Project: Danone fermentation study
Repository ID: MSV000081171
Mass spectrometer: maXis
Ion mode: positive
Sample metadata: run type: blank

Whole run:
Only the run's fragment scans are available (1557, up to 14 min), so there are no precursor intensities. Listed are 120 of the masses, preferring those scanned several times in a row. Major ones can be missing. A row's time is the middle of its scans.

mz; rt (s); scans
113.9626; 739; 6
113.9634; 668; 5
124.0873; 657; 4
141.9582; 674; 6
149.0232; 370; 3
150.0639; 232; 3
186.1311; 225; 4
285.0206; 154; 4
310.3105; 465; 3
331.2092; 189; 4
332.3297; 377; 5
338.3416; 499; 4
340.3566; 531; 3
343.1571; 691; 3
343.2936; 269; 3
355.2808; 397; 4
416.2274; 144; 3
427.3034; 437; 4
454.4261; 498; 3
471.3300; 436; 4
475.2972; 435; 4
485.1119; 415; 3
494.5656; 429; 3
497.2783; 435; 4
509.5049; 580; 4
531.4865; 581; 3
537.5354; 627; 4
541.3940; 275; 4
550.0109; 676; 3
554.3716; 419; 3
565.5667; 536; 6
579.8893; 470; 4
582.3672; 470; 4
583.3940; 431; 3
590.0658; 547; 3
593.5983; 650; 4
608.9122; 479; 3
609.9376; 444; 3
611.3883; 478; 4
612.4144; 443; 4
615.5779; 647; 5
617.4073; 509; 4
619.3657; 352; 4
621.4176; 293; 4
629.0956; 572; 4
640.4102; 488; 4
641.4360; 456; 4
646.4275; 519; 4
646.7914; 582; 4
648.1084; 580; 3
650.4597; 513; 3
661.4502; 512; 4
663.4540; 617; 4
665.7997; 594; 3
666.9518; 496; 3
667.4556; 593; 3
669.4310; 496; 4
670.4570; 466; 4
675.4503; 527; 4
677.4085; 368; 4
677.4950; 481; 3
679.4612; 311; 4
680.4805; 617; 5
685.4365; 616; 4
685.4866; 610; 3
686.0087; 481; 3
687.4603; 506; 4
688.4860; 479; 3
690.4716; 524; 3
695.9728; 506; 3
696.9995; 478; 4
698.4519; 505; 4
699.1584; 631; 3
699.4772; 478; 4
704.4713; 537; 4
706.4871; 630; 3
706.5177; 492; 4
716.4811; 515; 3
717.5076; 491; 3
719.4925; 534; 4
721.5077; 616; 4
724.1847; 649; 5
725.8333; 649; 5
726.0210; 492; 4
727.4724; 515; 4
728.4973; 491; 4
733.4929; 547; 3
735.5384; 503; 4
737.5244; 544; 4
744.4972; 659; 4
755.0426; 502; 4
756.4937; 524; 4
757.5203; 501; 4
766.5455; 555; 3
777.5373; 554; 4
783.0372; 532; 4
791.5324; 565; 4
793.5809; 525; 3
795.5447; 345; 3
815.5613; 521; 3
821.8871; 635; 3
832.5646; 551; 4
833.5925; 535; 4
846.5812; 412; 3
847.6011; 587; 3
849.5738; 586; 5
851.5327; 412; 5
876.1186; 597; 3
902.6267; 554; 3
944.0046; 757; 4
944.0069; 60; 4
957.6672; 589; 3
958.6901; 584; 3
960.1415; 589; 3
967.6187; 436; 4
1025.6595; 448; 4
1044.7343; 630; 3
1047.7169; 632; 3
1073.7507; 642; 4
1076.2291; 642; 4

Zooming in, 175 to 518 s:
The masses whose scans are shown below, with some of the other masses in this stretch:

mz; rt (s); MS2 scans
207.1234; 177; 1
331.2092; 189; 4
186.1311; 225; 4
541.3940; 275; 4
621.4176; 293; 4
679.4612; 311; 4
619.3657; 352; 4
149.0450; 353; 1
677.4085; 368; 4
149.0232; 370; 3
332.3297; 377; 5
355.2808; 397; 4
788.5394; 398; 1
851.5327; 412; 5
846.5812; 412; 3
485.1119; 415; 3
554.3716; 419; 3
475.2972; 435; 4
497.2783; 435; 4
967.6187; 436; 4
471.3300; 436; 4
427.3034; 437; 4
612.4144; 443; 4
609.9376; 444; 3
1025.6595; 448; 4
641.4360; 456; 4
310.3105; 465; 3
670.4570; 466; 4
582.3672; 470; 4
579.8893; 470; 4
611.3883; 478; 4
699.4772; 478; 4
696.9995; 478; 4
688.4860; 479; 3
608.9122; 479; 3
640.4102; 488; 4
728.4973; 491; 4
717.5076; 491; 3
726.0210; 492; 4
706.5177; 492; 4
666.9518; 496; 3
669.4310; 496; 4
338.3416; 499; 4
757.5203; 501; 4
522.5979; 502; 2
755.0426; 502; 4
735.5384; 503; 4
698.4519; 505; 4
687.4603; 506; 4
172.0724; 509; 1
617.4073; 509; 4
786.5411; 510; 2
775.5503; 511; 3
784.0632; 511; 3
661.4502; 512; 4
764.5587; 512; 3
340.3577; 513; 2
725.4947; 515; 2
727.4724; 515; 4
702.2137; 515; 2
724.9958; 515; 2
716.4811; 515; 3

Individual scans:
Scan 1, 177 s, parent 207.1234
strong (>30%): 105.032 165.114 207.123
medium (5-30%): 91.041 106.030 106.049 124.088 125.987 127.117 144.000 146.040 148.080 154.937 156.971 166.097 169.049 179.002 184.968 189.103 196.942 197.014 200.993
Tentative composition C10H15N4O+. This scan alone may not settle the call.
Peak formulas, by exact mass:
207.123 precursor
166.097 C8H12N3O+ (loss of C2H3N)
165.114 C8H13N4+ (loss of C2H2O)
105.032 C5H3N3+•
91.041 C6H5N+•

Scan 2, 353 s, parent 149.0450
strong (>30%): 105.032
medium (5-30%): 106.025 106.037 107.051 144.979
Formula candidates: C6H5N4O+, score 0.22.

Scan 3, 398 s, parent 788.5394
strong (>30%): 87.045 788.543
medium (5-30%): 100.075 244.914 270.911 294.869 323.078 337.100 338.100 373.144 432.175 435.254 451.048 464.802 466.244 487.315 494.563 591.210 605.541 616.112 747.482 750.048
By mass alone: 87.045 C4H7O2+.

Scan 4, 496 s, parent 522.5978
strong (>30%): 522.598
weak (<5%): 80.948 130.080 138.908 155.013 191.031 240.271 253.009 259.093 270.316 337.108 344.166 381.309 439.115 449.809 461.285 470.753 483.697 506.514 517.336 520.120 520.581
Tentative composition C36H76N+.

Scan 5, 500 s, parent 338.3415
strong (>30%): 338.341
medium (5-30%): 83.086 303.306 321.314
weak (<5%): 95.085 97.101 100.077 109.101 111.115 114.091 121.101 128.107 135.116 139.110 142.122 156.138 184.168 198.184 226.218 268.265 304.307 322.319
A weak lead: FA 22:1 amide, C22H43NO, [M+H]+.
Peak formulas, by exact mass:
338.341 precursor
321.314 C22H41O+ (loss of NH3)
156.138 C9H18NO+
142.122 C8H16NO+
128.107 C7H14NO+
121.101 C9H13+
114.091 C6H12NO+
109.101 C8H13+
97.101 C7H13+
95.085 C7H11+
83.086 C6H11+

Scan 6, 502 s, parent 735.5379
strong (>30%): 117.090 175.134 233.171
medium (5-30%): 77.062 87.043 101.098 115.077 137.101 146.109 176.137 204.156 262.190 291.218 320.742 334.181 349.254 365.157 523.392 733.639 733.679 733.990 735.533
By mass alone: 87.043 C4H7O2+.

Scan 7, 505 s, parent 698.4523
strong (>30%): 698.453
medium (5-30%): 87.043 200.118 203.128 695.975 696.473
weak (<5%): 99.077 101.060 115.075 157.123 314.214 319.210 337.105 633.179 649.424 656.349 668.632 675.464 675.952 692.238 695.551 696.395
By mass alone: 157.123 C9H17O2+, 87.043 C4H7O2+.

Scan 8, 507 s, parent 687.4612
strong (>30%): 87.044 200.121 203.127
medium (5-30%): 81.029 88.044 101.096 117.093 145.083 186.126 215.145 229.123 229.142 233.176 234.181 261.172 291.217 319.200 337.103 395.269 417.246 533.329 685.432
By mass alone: 87.044 C4H7O2+.

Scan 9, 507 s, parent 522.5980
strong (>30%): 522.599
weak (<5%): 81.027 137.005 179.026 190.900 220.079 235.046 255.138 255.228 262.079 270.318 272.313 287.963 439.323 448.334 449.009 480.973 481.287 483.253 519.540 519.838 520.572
Tentative composition C36H76N+.

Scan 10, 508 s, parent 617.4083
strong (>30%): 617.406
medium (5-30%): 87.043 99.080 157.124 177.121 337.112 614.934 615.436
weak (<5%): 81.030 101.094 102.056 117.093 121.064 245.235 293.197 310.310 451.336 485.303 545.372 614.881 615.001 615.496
Tentative composition C36H57O8+. This scan alone may not settle the call.

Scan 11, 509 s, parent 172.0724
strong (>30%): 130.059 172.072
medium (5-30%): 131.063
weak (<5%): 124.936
Ion formula C6H10N3O3+; adduct and structure open. This scan alone may not settle the call. Some main peaks are unassigned, so the spectrum may be mixed.

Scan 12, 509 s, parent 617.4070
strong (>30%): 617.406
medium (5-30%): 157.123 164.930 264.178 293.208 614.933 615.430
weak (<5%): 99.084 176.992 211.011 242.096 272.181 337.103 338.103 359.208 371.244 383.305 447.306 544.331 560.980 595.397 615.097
Tentative composition C36H57O8+. This scan alone may not settle the call.

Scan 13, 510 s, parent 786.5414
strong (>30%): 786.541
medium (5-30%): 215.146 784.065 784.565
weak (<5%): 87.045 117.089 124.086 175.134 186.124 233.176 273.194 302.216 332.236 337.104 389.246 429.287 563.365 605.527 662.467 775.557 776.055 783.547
Tentative composition C46H77NO7P+. This scan alone may not settle the call.

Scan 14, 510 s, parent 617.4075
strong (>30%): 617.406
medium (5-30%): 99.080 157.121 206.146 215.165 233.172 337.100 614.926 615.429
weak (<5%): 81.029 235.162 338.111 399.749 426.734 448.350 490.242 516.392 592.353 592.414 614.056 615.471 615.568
Tentative composition C36H57O8+. This scan alone may not settle the call.

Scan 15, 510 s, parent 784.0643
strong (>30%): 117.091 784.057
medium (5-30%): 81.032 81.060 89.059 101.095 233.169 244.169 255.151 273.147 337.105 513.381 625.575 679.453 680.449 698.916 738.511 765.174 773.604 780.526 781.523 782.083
By mass alone: 117.091 C6H13O2+, 89.059 C4H9O2+. Often a marker: 89.059 (polyethylene glycol unit); isomers are possible.

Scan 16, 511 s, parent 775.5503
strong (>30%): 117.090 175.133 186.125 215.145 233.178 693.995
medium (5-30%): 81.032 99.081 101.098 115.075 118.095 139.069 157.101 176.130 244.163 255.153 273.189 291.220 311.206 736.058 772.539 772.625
By mass alone: 157.101 C12H13+, 99.081 C6H11O+.

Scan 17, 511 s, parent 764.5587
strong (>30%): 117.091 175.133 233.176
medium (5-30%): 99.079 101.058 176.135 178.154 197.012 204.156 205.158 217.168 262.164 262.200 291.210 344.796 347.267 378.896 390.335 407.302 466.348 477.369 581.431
A weak lead: PC O-36:6, C44H78NO7P, [M+H]+. This scan alone may not settle the call.
Peak formulas, by exact mass:
581.431 C34H62O5P+
477.369 C26H54O5P+
407.302 C24H41NO4+•
390.335 C25H44NO2+
291.210 C22H27+
262.200 C13H28NO4+
233.176 C15H23NO+•
205.158 C14H21O+
175.133 C9H19O3+
117.091 C6H13O2+
99.079 C6H11O+

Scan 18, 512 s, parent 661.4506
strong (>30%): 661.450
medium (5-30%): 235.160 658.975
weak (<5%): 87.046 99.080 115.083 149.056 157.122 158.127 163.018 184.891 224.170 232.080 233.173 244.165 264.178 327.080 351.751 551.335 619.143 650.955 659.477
By mass alone: 157.122 C9H17O2+, 99.080 C6H11O+.

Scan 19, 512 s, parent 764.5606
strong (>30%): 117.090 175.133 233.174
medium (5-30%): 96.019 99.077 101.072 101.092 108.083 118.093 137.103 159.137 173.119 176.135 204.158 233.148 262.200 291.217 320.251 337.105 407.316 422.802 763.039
Tentative composition C44H79NO7P+. This scan alone may not settle the call.
Peak formulas, by exact mass:
407.316 C25H43O4+
262.200 C13H28NO4+
233.174 C12H25O4+
175.133 C9H19O3+
159.137 C9H19O2+
117.090 C6H13O2+

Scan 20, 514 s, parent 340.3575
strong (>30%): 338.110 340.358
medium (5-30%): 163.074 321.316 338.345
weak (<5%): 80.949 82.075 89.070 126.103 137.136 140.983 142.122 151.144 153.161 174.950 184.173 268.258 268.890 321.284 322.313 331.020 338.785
Tentative composition C22H46NO+. This scan alone may not settle the call.

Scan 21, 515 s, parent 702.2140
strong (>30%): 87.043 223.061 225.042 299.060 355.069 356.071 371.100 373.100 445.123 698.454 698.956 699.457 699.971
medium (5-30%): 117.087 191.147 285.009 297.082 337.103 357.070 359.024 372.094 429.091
Reads as siloxane background ion. This scan alone may not settle the call.

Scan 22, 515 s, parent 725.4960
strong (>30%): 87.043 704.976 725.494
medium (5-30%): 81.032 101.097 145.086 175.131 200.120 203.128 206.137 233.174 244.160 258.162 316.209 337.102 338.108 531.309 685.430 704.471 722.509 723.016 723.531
By mass alone: 145.086 C7H13O3+, 87.043 C4H7O2+.

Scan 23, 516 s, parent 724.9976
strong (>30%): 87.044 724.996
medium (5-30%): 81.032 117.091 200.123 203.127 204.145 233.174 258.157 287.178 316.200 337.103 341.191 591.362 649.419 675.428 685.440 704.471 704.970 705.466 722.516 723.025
By mass alone: 117.091 C6H13O2+, 87.044 C4H7O2+.

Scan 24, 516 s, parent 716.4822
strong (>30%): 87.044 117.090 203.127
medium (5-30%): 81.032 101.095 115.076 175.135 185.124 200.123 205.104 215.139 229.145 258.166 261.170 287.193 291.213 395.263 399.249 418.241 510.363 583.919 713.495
By mass alone: 115.076 C6H11O2+, 87.044 C4H7O2+.

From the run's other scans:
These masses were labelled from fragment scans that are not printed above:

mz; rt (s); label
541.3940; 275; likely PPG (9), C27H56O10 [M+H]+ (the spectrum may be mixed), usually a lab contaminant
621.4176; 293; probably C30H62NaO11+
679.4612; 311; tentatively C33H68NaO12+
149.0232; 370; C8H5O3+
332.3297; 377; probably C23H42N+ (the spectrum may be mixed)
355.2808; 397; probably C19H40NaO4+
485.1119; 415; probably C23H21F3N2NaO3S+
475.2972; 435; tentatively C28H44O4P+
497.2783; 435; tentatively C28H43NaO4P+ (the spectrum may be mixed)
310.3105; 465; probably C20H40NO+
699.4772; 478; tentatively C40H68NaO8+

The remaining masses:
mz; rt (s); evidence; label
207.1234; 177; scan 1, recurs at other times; tentatively C10H15N4O+ (perhaps background, or a peak's tail)
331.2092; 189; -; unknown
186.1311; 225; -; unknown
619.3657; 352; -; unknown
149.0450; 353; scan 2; unknown
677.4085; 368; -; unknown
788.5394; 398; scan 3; unknown
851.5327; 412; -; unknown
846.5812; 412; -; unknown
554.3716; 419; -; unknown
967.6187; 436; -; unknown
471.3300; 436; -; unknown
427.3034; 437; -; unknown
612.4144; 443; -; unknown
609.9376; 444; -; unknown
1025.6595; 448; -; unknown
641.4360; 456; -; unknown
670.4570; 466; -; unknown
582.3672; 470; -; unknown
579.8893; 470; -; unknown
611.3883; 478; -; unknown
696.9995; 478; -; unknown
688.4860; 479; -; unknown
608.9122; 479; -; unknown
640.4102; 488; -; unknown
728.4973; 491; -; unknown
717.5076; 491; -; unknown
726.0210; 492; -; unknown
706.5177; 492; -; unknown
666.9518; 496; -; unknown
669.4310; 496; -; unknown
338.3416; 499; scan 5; tentatively FA 22:1 amide, C22H43NO [M+H]+, usually a lab contaminant
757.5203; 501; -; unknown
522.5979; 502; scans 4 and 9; tentatively C36H76N+
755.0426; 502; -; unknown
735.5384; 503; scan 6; unknown
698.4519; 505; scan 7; unknown
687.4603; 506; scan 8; unknown
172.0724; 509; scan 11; probably C6H10N3O3+ (the spectrum may be mixed)
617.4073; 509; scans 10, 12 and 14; tentatively C36H57O8+
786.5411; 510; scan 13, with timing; tentatively C46H77NO7P+, though it may just be [M+Na]+ of the molecule that gives 764.5587 (tentatively PC O-36:6)
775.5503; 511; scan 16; unknown
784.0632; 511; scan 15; unknown
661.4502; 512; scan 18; unknown
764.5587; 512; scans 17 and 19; tentatively PC O-36:6, C44H78NO7P [M+H]+
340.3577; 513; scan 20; tentatively C22H46NO+
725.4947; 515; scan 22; unknown
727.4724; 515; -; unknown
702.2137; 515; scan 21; probably a siloxane background ion
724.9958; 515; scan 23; unknown
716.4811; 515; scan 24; unknown